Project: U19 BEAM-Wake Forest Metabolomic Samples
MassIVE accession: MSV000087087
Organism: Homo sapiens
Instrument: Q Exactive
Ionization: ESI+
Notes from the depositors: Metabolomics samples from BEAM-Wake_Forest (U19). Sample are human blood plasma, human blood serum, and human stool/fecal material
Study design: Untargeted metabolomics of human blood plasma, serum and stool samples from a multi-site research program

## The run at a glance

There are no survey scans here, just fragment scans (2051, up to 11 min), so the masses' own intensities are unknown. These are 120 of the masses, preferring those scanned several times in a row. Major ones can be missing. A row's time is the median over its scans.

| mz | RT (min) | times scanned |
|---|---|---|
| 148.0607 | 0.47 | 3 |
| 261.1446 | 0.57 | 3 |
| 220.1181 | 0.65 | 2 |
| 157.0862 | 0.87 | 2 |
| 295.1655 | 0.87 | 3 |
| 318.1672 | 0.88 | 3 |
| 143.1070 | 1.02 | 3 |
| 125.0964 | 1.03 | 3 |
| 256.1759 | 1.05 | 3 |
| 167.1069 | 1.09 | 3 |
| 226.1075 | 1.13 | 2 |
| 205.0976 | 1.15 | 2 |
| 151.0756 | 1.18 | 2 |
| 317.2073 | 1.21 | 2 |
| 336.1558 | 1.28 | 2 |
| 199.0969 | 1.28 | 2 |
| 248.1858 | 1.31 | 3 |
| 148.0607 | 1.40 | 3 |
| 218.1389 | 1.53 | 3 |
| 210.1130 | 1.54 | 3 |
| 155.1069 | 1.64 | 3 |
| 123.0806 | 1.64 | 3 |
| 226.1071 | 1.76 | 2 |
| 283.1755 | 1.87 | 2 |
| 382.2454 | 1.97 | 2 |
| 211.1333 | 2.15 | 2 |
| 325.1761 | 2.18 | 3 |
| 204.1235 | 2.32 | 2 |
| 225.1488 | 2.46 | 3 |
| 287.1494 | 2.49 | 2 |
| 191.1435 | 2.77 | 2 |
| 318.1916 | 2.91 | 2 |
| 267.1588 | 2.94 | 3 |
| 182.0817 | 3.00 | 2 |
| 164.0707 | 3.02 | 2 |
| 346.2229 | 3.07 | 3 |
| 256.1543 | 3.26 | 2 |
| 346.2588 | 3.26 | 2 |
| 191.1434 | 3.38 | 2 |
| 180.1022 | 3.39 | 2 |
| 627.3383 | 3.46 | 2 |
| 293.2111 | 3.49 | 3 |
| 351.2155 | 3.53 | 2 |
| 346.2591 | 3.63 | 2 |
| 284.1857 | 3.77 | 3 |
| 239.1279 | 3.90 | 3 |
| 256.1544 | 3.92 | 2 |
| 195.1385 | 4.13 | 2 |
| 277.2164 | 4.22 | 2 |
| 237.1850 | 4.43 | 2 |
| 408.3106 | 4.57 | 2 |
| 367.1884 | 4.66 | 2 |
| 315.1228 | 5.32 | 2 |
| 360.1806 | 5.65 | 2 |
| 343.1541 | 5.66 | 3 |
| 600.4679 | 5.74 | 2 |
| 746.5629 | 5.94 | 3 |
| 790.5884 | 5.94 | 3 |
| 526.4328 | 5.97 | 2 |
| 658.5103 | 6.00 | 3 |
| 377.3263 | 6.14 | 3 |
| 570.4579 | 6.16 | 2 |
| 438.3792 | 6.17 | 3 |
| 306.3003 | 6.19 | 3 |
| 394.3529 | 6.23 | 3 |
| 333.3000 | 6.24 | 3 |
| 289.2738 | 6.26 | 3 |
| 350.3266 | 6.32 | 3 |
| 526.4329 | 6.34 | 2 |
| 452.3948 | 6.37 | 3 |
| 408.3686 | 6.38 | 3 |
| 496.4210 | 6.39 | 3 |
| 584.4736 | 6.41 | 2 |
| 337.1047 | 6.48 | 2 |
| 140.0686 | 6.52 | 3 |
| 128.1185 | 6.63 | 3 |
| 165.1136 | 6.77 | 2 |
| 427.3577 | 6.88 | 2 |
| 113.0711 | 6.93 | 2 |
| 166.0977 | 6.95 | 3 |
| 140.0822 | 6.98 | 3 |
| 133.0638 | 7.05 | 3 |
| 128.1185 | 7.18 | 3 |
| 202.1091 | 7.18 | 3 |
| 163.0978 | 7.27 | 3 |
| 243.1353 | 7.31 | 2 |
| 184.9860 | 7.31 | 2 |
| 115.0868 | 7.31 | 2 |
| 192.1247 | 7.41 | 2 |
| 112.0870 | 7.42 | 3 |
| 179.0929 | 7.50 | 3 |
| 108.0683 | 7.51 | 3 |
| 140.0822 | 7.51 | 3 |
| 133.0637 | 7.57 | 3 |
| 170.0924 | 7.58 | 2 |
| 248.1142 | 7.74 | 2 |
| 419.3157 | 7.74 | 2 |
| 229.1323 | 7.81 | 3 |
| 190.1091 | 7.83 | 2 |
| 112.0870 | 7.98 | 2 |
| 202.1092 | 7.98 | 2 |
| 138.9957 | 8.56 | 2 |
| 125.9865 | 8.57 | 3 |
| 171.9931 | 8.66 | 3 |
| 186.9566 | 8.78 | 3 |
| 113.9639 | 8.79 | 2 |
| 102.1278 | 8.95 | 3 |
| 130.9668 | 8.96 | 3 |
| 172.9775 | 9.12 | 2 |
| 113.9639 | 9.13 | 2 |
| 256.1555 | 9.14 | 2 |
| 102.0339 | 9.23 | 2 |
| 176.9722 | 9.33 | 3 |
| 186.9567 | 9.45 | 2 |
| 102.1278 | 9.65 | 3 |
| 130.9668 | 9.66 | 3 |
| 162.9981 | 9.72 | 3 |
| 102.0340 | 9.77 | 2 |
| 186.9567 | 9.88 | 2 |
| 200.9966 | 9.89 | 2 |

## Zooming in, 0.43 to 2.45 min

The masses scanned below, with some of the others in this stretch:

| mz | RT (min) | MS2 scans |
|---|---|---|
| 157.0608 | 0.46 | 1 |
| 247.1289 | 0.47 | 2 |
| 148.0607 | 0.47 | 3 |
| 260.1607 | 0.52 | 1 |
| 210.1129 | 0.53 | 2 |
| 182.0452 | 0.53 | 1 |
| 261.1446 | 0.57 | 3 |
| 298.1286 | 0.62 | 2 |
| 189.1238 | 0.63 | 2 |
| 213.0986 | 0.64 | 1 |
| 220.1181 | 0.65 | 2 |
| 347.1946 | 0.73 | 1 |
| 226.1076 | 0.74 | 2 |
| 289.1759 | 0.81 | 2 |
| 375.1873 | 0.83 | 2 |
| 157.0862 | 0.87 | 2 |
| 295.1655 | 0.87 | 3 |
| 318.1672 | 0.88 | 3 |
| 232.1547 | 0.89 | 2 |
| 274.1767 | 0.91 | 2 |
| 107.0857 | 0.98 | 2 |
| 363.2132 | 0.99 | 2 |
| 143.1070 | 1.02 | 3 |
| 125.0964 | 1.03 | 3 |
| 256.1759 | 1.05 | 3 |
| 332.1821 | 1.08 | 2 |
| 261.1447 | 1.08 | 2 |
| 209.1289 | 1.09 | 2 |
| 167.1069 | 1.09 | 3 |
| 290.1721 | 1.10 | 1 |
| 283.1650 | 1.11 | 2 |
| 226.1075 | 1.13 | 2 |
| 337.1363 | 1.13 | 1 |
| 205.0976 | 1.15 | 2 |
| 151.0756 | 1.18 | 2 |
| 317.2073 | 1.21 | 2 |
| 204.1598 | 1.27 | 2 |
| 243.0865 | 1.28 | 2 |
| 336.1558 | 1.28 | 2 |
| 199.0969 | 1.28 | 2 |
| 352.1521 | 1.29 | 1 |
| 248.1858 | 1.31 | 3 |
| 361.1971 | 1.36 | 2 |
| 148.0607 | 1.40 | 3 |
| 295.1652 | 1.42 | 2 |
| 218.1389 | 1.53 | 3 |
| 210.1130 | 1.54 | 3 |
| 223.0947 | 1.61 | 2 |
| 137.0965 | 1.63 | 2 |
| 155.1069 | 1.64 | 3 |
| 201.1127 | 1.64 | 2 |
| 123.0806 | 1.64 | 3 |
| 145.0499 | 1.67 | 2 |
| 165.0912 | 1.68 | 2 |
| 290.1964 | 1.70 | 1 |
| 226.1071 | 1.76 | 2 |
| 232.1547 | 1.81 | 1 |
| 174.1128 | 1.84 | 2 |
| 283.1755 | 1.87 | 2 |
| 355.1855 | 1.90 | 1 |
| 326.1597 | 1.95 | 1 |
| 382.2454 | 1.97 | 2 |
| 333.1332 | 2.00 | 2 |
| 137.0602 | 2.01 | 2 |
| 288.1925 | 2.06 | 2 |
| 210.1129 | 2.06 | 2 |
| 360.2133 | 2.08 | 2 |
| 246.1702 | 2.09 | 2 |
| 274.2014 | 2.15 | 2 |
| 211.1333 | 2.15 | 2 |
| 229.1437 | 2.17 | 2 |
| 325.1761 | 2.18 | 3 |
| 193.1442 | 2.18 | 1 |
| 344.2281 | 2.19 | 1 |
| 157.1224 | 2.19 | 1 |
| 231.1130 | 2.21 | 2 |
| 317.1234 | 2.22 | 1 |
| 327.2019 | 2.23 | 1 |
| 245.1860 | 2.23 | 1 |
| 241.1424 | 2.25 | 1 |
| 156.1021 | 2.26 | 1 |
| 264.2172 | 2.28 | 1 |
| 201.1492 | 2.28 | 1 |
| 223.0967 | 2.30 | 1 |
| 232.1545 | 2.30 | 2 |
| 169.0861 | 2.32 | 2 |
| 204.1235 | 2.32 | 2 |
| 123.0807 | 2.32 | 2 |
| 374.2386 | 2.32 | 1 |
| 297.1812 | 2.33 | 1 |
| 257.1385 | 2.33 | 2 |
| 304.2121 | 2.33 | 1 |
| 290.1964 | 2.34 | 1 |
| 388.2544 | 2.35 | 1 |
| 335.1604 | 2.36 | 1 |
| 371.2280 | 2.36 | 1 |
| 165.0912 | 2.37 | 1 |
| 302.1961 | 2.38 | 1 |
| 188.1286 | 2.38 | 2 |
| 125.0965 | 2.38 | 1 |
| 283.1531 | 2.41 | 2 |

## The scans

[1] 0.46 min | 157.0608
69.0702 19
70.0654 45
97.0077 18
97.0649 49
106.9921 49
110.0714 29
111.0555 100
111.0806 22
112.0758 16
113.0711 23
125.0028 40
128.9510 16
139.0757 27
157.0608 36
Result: Likely formula C6H8N2O3 ([M+H]+, ion C6H9N2O3+).

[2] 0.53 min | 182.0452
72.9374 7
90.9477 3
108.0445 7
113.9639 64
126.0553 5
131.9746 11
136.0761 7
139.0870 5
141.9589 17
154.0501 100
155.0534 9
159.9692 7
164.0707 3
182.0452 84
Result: Tentative composition C8H8NO4+. (p = 0.50).
Peak assignments:
108.0445 = C6H6NO+ loss of C2H2O3
126.0553 = C6H8NO2+ loss of C2O2
154.0501 = C7H8NO3+ loss of CO
182.0452 = precursor

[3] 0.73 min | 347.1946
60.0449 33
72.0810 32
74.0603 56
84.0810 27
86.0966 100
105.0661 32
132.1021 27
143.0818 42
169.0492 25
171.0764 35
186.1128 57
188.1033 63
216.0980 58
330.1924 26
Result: Fragments with one fitting formula: 171.0764 C7H11N2O3+, 143.0818 C6H11N2O2+, 132.1021 C6H14NO2+, 105.0661 C3H9N2O2+, 86.0966 C5H12N+, 84.0810 C5H10N+, 74.0603 C3H8NO+, 72.0810 C4H10N+, 60.0449 C2H6NO+. Possible markers: 86.0966 (leucine or isoleucine immonium), 84.0810 (lysine or pipecolate immonium).

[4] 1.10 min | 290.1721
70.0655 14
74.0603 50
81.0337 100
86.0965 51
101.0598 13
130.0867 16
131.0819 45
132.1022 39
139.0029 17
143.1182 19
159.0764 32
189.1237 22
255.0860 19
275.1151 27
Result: Fragments with one fitting formula: 159.0764 C6H11N2O3+, 143.1182 C7H15N2O+, 132.1022 C6H14NO2+, 131.0819 C5H11N2O2+, 130.0867 C6H12NO2+, 101.0598 C5H9O2+, 86.0965 C5H12N+, 81.0337 C5H5O+, 74.0603 C3H8NO+, 70.0655 C4H8N+. Possible markers: 86.0965 (leucine or isoleucine immonium).

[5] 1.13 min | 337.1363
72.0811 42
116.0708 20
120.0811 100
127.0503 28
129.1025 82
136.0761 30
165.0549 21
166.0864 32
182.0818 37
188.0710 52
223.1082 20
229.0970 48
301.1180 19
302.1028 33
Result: Fragments with one fitting formula: 136.0761 C8H10NO+, 129.1025 C6H13N2O+, 127.0503 C5H7N2O2+, 120.0811 C8H10N+, 116.0708 C5H10NO2+, 72.0811 C4H10N+. Possible markers: 136.0761 (tyrosine immonium), 120.0811 (phenylalanine immonium). Candidate ion formulas, none certain: C14H22N2NaO6+ 0.10.

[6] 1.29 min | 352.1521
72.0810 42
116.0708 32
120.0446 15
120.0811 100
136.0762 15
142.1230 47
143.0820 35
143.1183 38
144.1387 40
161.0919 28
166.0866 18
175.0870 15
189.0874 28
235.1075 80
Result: Tentative composition C16H22N3O6+. A better scan would help confirm this. (p = 0.57).
Peak assignments:
72.0810 = C4H10N+
116.0708 = C5H10NO2+
120.0446 = C7H6NO+
120.0811 = C8H10N+
136.0762 = C8H10NO+
142.1230 = C8H16NO+
143.0820 = C6H11N2O2+
143.1183 = C7H15N2O+
144.1387 = C8H18NO+
161.0919 = C6H13N2O3+
166.0866 = C9H12NO2+
175.0870 = C10H11N2O+
189.0874 = C7H13N2O4+
235.1075 = C12H15N2O3+
Candidates for C16H21N3O6 [M+H]+, with the chance of each:
0.35 Asp-Phe-Ala, CC(NC(=O)C(Cc1ccccc1)NC(=O)C(N)CC(=O)O)C(=O)O
0.65 none of these

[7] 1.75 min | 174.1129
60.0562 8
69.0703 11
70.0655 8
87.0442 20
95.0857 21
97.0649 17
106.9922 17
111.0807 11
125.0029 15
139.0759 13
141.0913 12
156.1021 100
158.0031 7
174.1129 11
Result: The ion is C8H16NO3+. (p = 0.94).
Peak assignments:
69.0703 = C5H9+
70.0655 = C4H8N+
87.0442 = C4H7O2+ loss of C4H9NO
95.0857 = C7H11+ loss of CH5NO3
97.0649 = C6H9O+ loss of C2H7NO2
111.0807 = C7H11O+ loss of CH5NO2
139.0759 = C8H11O2+ loss of H2O + NH3
156.1021 = C8H14NO2+ loss of H2O
174.1129 = precursor

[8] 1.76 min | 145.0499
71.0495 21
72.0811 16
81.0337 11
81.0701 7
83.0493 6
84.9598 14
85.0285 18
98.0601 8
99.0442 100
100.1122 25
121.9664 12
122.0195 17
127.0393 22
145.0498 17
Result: The ion is C6H9O4+. (p = 1.00).
Peak assignments:
71.0495 = C4H7O+ loss of C2H2O3
81.0337 = C5H5O+ loss of CH2O2 + H2O
83.0493 = C5H7O+ loss of CH2O3
85.0285 = C4H5O2+ loss of C2H4O2
99.0442 = C5H7O2+ loss of CH2O2
127.0393 = C6H7O3+ loss of H2O
145.0498 = precursor

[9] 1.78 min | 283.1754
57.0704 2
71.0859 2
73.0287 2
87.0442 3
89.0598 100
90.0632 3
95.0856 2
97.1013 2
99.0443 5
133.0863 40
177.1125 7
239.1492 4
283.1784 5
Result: Putatively Hexaethylene glycol (C12H26O7, [M+H]+): OCCOCCOCCOCCOCCOCCO. Belongs to Organic oxygen compounds / Organooxygen compounds.
Peak assignments:
87.0442 = C4H7O2+
89.0598 = C4H9O2+
133.0863 = C6H13O3+
177.1125 = C8H17O4+
239.1492 = C10H23O6+ loss of C2H4O
283.1784 = precursor

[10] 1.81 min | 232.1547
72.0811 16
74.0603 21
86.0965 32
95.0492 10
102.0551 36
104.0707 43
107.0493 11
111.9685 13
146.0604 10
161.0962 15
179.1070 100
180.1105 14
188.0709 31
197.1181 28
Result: The ion is C11H22NO4+. (p = 1.00).
Peak assignments:
95.0492 = C6H7O+
107.0493 = C7H7O+
161.0962 = C11H13O+
179.1070 = C11H15O2+ loss of 2 H2O + NH3
197.1181 = C11H17O3+ loss of H2O + NH3

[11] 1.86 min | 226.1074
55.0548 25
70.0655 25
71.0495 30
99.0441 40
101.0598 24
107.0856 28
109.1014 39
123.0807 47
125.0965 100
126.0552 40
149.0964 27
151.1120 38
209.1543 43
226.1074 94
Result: The ion is C11H16NO4+. (p = 0.99).
Peak assignments:
55.0548 = C4H7+
70.0655 = C4H8N+
71.0495 = C4H7O+
99.0441 = C5H7O2+
101.0598 = C5H9O2+
107.0856 = C8H11+
109.1014 = C8H13+
123.0807 = C8H11O+
125.0965 = C8H13O+
126.0552 = C6H8NO2+
149.0964 = C10H13O+ loss of CH3NO3
151.1120 = C10H15O+ loss of CHNO3
226.1074 = precursor

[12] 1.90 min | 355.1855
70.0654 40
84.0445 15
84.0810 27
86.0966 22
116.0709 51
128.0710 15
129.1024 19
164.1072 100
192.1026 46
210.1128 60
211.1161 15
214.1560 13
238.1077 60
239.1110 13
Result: Fragments with one fitting formula: 164.1072 C10H14NO+, 129.1024 C6H13N2O+, 128.0710 C6H10NO2+, 116.0709 C5H10NO2+, 86.0966 C5H12N+, 84.0810 C5H10N+, 84.0445 C4H6NO+, 70.0654 C4H8N+. Possible markers: 86.0966 (leucine or isoleucine immonium), 84.0810 (lysine or pipecolate immonium), 70.0654 (proline immonium). Candidate ion formulas, none certain: C17H27N2O6+ 0.09.

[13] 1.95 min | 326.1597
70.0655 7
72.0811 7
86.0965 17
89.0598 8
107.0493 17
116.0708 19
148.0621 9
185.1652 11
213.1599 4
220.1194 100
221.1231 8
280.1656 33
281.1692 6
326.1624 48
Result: Tentative composition C16H24NO6+. The call may need more than this one scan.

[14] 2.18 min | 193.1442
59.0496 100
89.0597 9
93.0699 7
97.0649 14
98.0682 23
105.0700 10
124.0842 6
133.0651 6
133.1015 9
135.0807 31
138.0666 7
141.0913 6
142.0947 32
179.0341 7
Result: Likely formula C9H20O4 ([M+H]+, ion C9H21O4+). (p = 0.79). Likely class: Organooxygen compounds.
Peak assignments:
59.0496 = C3H7O+
89.0597 = C4H9O2+
93.0699 = C7H9+
97.0649 = C6H9O+
105.0700 = C8H9+
141.0913 = C8H13O2+

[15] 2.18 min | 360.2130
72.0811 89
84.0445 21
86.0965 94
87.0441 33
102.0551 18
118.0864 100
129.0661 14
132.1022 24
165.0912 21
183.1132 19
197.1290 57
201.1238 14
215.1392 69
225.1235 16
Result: [M+H]+ of C16H29N3O6; a weak lead is Glu-Ile-Val, CCC(C)C(NC(=O)C(N)CCC(=O)O)C(=O)NC(C(=O)O)C(C)C or something close to it. (p = 0.51). Likely class: Polypeptides.
Peak assignments:
72.0811 = C4H10N+
84.0445 = C4H6NO+
86.0965 = C5H12N+
87.0441 = C4H7O2+
102.0551 = C4H8NO2+
118.0864 = C5H12NO2+
129.0661 = C5H9N2O2+
132.1022 = C6H14NO2+
165.0912 = C10H13O2+
183.1132 = C9H15N2O2+
197.1290 = C10H17N2O2+
201.1238 = C9H17N2O3+
215.1392 = C10H19N2O3+
225.1235 = C11H17N2O3+
Candidates for C16H29N3O6 [M+H]+, with the chance of each:
0.34 Glu-Ile-Val, CCC(C)C(NC(=O)C(N)CCC(=O)O)C(=O)NC(C(=O)O)C(C)C
0.09 Glu-Leu-Val, CC(C)CC(NC(=O)C(N)CCC(=O)O)C(=O)NC(C(=O)O)C(C)C
0.57 none of these

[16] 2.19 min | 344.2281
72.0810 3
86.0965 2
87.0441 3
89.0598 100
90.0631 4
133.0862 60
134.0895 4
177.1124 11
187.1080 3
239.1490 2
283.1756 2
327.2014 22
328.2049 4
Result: [M+NH4]+ of C14H30O8: heptaethylene glycol, OCCOCCOCCOCCOCCOCCOCCO, or an isomer much like it. (p = 0.98). Likely class: Organooxygen compounds.
Peak assignments:
89.0598 = C4H9O2+
133.0862 = C6H13O3+
177.1124 = C8H17O4+
327.2014 = C14H31O8+ loss of NH3
Candidates for C14H30O8 [M+NH4]+, with the chance of each:
0.48 heptaethylene glycol, OCCOCCOCCOCCOCCOCCOCCO
0.52 none of these

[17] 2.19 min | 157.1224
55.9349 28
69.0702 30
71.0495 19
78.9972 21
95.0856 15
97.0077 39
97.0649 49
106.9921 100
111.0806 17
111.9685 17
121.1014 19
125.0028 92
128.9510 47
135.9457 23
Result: Likely formula C9H16O2 ([M+H]+, ion C9H17O2+). Much of the strong signal is not assigned to this ion.

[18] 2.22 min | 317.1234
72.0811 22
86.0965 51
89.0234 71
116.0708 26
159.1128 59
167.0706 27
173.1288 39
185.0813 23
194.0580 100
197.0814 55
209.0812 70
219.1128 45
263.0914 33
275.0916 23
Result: Precursor loses 3 H2O to 263.0914, C5H8O4 to 185.0813. Fragments with one fitting formula: 159.1128 C7H15N2O2+, 116.0708 C5H10NO2+, 89.0234 C3H5O3+, 86.0965 C5H12N+, 72.0811 C4H10N+. Possible markers: 86.0965 (leucine or isoleucine immonium).

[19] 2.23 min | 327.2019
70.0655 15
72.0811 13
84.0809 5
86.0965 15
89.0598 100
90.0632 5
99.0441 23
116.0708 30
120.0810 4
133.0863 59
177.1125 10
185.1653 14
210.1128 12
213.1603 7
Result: Comes out with scan 16, and the two masses fit one molecule, C14H30O8, as [M+NH4]+ there and [M+H]+ here. From this scan alone: Fragments with one fitting formula: 133.0863 C6H13O3+, 116.0708 C5H10NO2+, 99.0441 C5H7O2+, 89.0598 C4H9O2+, 86.0965 C5H12N+, 72.0811 C4H10N+, 70.0655 C4H8N+. Possible markers: 133.0863 (polyethylene glycol unit), 89.0598 (polyethylene glycol unit), 86.0965 (leucine or isoleucine immonium).

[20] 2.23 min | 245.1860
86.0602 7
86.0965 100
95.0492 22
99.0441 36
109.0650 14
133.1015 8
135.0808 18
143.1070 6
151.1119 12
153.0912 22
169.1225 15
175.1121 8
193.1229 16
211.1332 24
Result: Likely formula C12H24N2O3 ([M+H]+, ion C12H25N2O3+). (p = 0.99). Likely class: Carboxylic acids and derivatives.
Peak assignments:
86.0602 = C4H8NO+
86.0965 = C5H12N+
95.0492 = C6H7O+
99.0441 = C5H7O2+
109.0650 = C7H9O+
133.1015 = C10H13+
135.0808 = C9H11O+
143.1070 = C8H15O2+
151.1119 = C10H15O+
153.0912 = C9H13O2+
169.1225 = C10H17O2+ loss of C2H8N2O
Candidates for C12H24N2O3 [M+H]+, with the chance of each:
0.06 H-Leu-Ile-OH, CCC(C)C(NC(=O)C(N)CC(C)C)C(=O)O
0.05 Leucylleucine, CC(C)CC(N)C(=O)NC(CC(C)C)C(=O)O
0.89 none of these

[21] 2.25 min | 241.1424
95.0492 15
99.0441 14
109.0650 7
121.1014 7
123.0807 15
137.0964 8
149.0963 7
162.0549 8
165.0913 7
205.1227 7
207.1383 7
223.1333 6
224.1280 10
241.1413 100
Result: Fragments with one fitting formula: 149.0963 C10H13O+, 137.0964 C9H13O+, 123.0807 C8H11O+, 121.1014 C9H13+, 109.0650 C7H9O+, 99.0441 C5H7O2+, 95.0492 C6H7O+.

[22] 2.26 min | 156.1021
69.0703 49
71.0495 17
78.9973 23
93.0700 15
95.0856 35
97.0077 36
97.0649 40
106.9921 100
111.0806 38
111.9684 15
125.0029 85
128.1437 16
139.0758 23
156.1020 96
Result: Likely formula C8H13NO2 ([M+H]+, ion C8H14NO2+). (p = 0.78).
Peak assignments:
69.0703 = C5H9+ loss of C3H5NO2
71.0495 = C4H7O+ loss of C4H7NO
93.0700 = C7H9+ loss of CH5NO2
95.0856 = C7H11+ loss of CH3NO2
97.0649 = C6H9O+ loss of C2H5NO
111.0806 = C7H11O+ loss of CH3NO
139.0758 = C8H11O2+ loss of NH3
156.1020 = precursor

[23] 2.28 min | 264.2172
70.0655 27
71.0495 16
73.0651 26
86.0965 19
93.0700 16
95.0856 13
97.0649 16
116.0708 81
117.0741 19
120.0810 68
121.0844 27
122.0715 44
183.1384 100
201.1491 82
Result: Tentative composition C13H30NO4+. (p = 0.81).
Peak assignments:
71.0495 = C4H7O+
73.0651 = C4H9O+
93.0700 = C7H9+
95.0856 = C7H11+
97.0649 = C6H9O+
183.1384 = C11H19O2+
201.1491 = C11H21O3+

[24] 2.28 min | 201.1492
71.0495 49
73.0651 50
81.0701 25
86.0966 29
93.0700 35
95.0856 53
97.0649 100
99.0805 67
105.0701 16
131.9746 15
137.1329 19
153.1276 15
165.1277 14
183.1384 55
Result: Precursor loses H2O to 183.1384, 2 H2O to 165.1277, CH2O2 + H2O to 137.1329. Fragments with one fitting formula: 153.1276 C10H17O+, 137.1329 C10H17+, 99.0805 C6H11O+, 97.0649 C6H9O+, 95.0856 C7H11+, 81.0701 C6H9+, 73.0651 C4H9O+, 71.0495 C4H7O+.

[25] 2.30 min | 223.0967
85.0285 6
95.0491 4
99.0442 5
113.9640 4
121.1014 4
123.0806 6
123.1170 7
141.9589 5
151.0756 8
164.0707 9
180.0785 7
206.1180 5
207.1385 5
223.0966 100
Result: The ion is C12H15O4+. (p = 1.00).
Peak assignments:
85.0285 = C4H5O2+
95.0491 = C6H7O+
99.0442 = C5H7O2+
121.1014 = C9H13+
123.0806 = C8H11O+
123.1170 = C9H15+ loss of C3O4
151.0756 = C9H11O2+ loss of C3H4O2
180.0785 = C10H12O3+•
223.0966 = precursor

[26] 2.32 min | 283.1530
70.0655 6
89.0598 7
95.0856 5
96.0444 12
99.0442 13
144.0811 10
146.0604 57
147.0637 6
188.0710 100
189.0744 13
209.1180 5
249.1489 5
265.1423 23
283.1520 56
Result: Tentative composition C13H24NaO5+. A better scan would help confirm this. Much of the strong signal is not assigned to this ion.

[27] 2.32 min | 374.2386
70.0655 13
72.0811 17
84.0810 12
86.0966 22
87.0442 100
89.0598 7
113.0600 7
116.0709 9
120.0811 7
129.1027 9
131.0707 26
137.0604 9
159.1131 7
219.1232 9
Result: Fragments with one fitting formula: 159.1131 C7H15N2O2+, 137.0604 C8H9O2+, 131.0707 C6H11O3+, 129.1027 C6H13N2O+, 120.0811 C8H10N+, 116.0709 C5H10NO2+, 113.0600 C6H9O2+, 89.0598 C4H9O2+, 87.0442 C4H7O2+, 86.0966 C5H12N+, 84.0810 C5H10N+, 72.0811 C4H10N+, 70.0655 C4H8N+. Possible markers: 86.0966 (leucine or isoleucine immonium).

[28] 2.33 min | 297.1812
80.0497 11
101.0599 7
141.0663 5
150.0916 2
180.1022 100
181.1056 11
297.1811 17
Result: The ion is C15H25N2O4+. A better scan would help confirm this. (p = 0.92).
Peak assignments:
80.0497 = C5H6N+
101.0599 = C5H9O2+
141.0663 = C6H9N2O2+
180.1022 = C10H14NO2+
297.1811 = precursor

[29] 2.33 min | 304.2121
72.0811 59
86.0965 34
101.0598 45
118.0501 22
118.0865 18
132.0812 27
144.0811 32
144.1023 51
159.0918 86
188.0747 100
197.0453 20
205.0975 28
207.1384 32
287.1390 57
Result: The ion is C15H30NO5+. A better scan would help confirm this. (p = 0.97).
Peak assignments:
101.0598 = C5H9O2+
207.1384 = C13H19O2+

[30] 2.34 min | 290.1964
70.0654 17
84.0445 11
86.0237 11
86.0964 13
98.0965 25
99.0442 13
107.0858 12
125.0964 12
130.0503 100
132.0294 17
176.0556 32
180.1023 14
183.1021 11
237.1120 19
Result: Tentative composition C14H28NO5+. (p = 0.56).
Peak assignments:
70.0654 = C4H8N+
84.0445 = C4H6NO+
86.0237 = C3H4NO2+
86.0964 = C5H12N+
98.0965 = C6H12N+
99.0442 = C5H7O2+
107.0858 = C8H11+
125.0964 = C8H13O+
130.0503 = C5H8NO3+
132.0294 = C4H6NO4+
176.0556 = C6H10NO5+

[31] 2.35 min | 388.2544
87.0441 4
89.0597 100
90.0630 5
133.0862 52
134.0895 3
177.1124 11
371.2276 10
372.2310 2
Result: Tentatively Octaethylene glycol, OCCOCCOCCOCCOCCOCCOCCOCCO (C16H34O9, [M+NH4]+). (p = 0.68). Likely class: Organooxygen compounds.
Peak assignments:
87.0441 = C4H7O2+
89.0597 = C4H9O2+
133.0862 = C6H13O3+
177.1124 = C8H17O4+
371.2276 = C16H35O9+ loss of NH3
Candidates for C16H34O9 [M+NH4]+, with the chance of each:
0.68 Octaethylene glycol, OCCOCCOCCOCCOCCOCCOCCOCCO
0.32 none of these

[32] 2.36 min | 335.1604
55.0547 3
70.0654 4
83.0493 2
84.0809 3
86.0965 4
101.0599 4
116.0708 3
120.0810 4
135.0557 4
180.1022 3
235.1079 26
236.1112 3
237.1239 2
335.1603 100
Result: Candidate ion formulas, none certain: C17H23N2O5+ 0.74. If C17H23N2O5+: peaks explained: 237.1239 C12H17N2O3+, 235.1079 C12H15N2O3+, 180.1022 C10H14NO2+, 135.0557 C7H7N2O+, 120.0810 C8H10N+, 116.0708 C5H10NO2+, 101.0599 C5H9O2+, 86.0965 C5H12N+, 84.0809 C5H10N+, 83.0493 C5H7O+, 70.0654 C4H8N+, 55.0547 C4H7+.

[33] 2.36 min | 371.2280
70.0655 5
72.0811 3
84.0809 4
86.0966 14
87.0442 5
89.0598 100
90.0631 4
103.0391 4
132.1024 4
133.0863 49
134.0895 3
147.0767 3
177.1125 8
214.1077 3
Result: Elutes with scan 31, and the two masses fit one molecule, C16H34O9, as [M+NH4]+ there and [M+H]+ here. Going by this scan only: Fragments with one fitting formula: 133.0863 C6H13O3+, 89.0598 C4H9O2+, 86.0966 C5H12N+. Possible markers: 133.0863 (polyethylene glycol unit), 89.0598 (polyethylene glycol unit).

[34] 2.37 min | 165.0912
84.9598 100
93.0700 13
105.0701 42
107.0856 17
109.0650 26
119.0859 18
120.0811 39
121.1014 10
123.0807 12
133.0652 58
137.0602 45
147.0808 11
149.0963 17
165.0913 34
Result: Precursor loses C2H4 to 137.0602, CH4O to 133.0652, CH2O2 to 119.0859, C2H4O2 to 105.0701. Fragments with one fitting formula: 149.0963 C10H13O+, 137.0602 C8H9O2+, 123.0807 C8H11O+, 121.1014 C9H13+, 120.0811 C8H10N+, 119.0859 C9H11+, 109.0650 C7H9O+, 107.0856 C8H11+, 105.0701 C8H9+, 93.0700 C7H9+. Possible markers: 120.0811 (phenylalanine immonium).

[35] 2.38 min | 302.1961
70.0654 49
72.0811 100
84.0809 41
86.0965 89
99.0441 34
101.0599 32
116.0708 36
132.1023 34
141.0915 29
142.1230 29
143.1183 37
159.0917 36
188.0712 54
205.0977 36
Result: Tentative composition C15H28NO5+. A better scan would help confirm this. (p = 0.83).
Peak assignments:
70.0654 = C4H8N+
72.0811 = C4H10N+
84.0809 = C5H10N+
86.0965 = C5H12N+
99.0441 = C5H7O2+
101.0599 = C5H9O2+
116.0708 = C5H10NO2+
132.1023 = C6H14NO2+
141.0915 = C8H13O2+
142.1230 = C8H16NO+

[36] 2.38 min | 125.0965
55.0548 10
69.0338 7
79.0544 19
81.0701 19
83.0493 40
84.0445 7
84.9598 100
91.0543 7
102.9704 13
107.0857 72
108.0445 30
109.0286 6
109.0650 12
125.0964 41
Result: Likely formula C8H12O ([M+H]+, ion C8H13O+). (p = 0.75).
Peak assignments:
55.0548 = C4H7+ loss of C4H6O
69.0338 = C4H5O+ loss of C4H8
79.0544 = C6H7+ loss of C2H6O
81.0701 = C6H9+ loss of C2H4O
83.0493 = C5H7O+ loss of C3H6
91.0543 = C7H7+
107.0857 = C8H11+ loss of H2O
109.0650 = C7H9O+ loss of CH4
125.0964 = precursor
Candidates for C8H12O [M+H]+, with the chance of each:
0.04 3,5-Dimethyl-2-cyclohexen-1-one, CC1=CC(=O)CC(C)C1
0.04 3,4-dimethylcyclohex-2-en-1-one, CC1=CC(=O)CCC1C
0.04 2,5-dimethylcyclohex-2-en-1-one, CC1=CCC(C)CC1=O
0.88 none of these

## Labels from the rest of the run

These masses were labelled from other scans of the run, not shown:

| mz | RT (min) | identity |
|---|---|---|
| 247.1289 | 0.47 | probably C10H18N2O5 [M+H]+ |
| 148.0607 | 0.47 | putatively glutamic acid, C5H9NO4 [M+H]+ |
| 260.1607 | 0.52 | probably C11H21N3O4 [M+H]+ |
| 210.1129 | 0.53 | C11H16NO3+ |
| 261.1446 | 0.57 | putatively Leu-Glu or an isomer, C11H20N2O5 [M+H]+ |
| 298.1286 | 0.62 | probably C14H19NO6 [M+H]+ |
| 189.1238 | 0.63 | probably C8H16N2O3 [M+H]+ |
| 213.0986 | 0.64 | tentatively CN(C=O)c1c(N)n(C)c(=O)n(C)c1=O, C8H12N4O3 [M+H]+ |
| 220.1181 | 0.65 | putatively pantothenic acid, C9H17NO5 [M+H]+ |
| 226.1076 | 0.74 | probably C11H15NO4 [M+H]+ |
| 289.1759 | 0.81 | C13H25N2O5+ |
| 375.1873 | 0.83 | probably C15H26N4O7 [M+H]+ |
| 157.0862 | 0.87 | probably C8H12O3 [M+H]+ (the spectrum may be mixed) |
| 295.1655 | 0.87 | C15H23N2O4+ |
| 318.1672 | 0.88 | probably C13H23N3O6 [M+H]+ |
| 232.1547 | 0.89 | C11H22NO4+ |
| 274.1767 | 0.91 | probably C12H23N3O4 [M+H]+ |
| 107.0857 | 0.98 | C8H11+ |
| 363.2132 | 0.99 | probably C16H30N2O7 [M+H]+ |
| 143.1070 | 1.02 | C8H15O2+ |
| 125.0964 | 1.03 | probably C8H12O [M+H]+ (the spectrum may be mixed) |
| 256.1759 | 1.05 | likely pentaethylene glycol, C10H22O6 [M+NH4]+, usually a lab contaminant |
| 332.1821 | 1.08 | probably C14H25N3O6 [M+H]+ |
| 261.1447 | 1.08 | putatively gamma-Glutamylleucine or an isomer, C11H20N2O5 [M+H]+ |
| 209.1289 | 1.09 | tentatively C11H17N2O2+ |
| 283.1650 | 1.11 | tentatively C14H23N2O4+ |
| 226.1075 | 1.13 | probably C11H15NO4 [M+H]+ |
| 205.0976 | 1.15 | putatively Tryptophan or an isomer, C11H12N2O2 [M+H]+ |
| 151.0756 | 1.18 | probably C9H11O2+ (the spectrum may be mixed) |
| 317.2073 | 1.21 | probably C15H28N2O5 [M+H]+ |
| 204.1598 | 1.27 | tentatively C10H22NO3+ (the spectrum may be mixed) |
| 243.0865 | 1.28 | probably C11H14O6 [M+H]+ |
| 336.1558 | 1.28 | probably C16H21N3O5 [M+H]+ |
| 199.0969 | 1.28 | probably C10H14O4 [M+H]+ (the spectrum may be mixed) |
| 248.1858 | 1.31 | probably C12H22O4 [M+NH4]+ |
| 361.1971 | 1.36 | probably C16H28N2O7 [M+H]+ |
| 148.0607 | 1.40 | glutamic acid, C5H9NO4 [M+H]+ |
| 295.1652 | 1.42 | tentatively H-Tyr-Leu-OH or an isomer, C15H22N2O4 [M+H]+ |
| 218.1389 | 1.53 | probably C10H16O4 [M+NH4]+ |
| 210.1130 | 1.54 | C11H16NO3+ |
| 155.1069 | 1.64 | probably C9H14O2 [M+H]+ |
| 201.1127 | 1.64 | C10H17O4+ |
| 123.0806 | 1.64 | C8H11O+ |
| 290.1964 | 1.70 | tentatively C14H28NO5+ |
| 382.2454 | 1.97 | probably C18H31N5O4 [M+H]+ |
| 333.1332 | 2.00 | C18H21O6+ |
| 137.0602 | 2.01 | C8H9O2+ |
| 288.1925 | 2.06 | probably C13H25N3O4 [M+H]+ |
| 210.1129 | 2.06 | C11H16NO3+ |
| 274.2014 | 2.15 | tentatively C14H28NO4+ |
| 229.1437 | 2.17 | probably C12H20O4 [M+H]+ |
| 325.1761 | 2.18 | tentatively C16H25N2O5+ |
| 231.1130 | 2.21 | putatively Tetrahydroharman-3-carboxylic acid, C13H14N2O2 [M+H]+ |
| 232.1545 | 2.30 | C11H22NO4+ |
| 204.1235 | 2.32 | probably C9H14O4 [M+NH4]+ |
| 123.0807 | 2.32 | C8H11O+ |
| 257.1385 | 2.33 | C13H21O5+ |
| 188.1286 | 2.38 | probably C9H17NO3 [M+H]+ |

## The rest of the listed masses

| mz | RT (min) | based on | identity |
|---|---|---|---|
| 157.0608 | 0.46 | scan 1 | probably C6H8N2O3 [M+H]+ |
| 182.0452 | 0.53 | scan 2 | tentatively C8H8NO4+ |
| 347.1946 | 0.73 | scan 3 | unassigned |
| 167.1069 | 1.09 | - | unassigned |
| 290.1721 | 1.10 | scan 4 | unassigned |
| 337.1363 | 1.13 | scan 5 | unassigned |
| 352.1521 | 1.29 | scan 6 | tentatively C16H22N3O6+ |
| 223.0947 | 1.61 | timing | probably [M+Na]+ of the molecule that gives 218.1389 (C10H16O4) |
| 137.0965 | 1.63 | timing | probably [M+H-H2O]+ of the molecule that gives 155.1069 (C9H14O2) |
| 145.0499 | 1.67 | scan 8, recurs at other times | C6H9O4+ (perhaps background, or a peak's tail) |
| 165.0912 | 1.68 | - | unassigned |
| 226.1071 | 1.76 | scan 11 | C11H16NO4+ |
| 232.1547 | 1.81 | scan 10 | C11H22NO4+ |
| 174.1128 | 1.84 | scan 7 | C8H16NO3+ |
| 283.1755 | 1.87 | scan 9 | putatively Hexaethylene glycol, C12H26O7 [M+H]+, usually a lab contaminant |
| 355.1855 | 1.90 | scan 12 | unassigned |
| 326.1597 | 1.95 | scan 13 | tentatively C16H24NO6+ |
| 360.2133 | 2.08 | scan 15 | tentatively Glu-Ile-Val or an isomer, C16H29N3O6 [M+H]+ |
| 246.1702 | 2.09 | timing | probably [M+NH4]+ of the molecule that gives 229.1437 (C12H20O4) |
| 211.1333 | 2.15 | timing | probably [M+H-H2O]+ of the molecule that gives 229.1437 (C12H20O4) |
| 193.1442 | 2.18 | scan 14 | probably C9H20O4 [M+H]+ |
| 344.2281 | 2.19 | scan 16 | heptaethylene glycol or an isomer, C14H30O8 [M+NH4]+, usually a lab contaminant |
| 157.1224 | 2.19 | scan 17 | probably C9H16O2 [M+H]+ (the spectrum may be mixed) |
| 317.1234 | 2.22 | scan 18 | unassigned |
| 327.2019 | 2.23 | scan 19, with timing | probably [M+H]+ of the molecule that gives 344.2281 (heptaethylene glycol or an isomer), usually a lab contaminant |
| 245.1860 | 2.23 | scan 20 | probably C12H24N2O3 [M+H]+ |
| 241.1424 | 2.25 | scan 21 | unassigned |
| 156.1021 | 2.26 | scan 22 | probably C8H13NO2 [M+H]+ |
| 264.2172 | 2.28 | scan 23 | tentatively C13H30NO4+ |
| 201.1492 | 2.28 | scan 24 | unassigned |
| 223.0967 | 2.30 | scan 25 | C12H15O4+ |
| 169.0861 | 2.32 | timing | probably [M+H-H2O]+ of the molecule that gives 204.1235 (C9H14O4) |
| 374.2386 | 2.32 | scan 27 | unassigned |
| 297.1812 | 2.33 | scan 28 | probably C15H25N2O4+ |
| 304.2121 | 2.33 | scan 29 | probably C15H30NO5+ |
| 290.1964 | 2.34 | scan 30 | tentatively C14H28NO5+ |
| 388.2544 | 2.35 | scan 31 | tentatively Octaethylene glycol, C16H34O9 [M+NH4]+, usually a lab contaminant |
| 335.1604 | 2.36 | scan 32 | unassigned |
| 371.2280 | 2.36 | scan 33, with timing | probably [M+H]+ of the molecule that gives 388.2544 (tentatively Octaethylene glycol), usually a lab contaminant |
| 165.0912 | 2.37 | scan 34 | unassigned |
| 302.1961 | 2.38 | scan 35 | tentatively C15H28NO5+ |
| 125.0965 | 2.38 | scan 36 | probably C8H12O [M+H]+ |
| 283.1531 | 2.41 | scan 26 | tentatively C13H24NaO5+ (the spectrum may be mixed) |

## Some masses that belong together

- At 1.53 min, 2 masses probably come from one molecule, C10H16O4: 218.1389 [M+NH4]+ and 223.0947 [M+Na]+.
- At 1.64 min, 2 masses probably come from one molecule, C9H14O2: 155.1069 [M+H]+ and 137.0965 [M+H-H2O]+.
- At 2.17 min, 3 masses probably come from one molecule, C12H20O4: 229.1437 [M+H]+, 246.1702 [M+NH4]+ and 211.1333 [M+H-H2O]+.
- At 2.19 min, 2 masses probably come from one molecule, heptaethylene glycol or an isomer (C14H30O8), usually a lab contaminant: 344.2281 [M+NH4]+ and 327.2019 [M+H]+.
- At 2.32 min, 2 masses probably come from one molecule, C9H14O4: 204.1235 [M+NH4]+ and 169.0861 [M+H-H2O]+.
- At 2.35 min, 2 masses probably come from one molecule, tentatively Octaethylene glycol (C16H34O9), usually a lab contaminant: 388.2544 [M+NH4]+ and 371.2280 [M+H]+.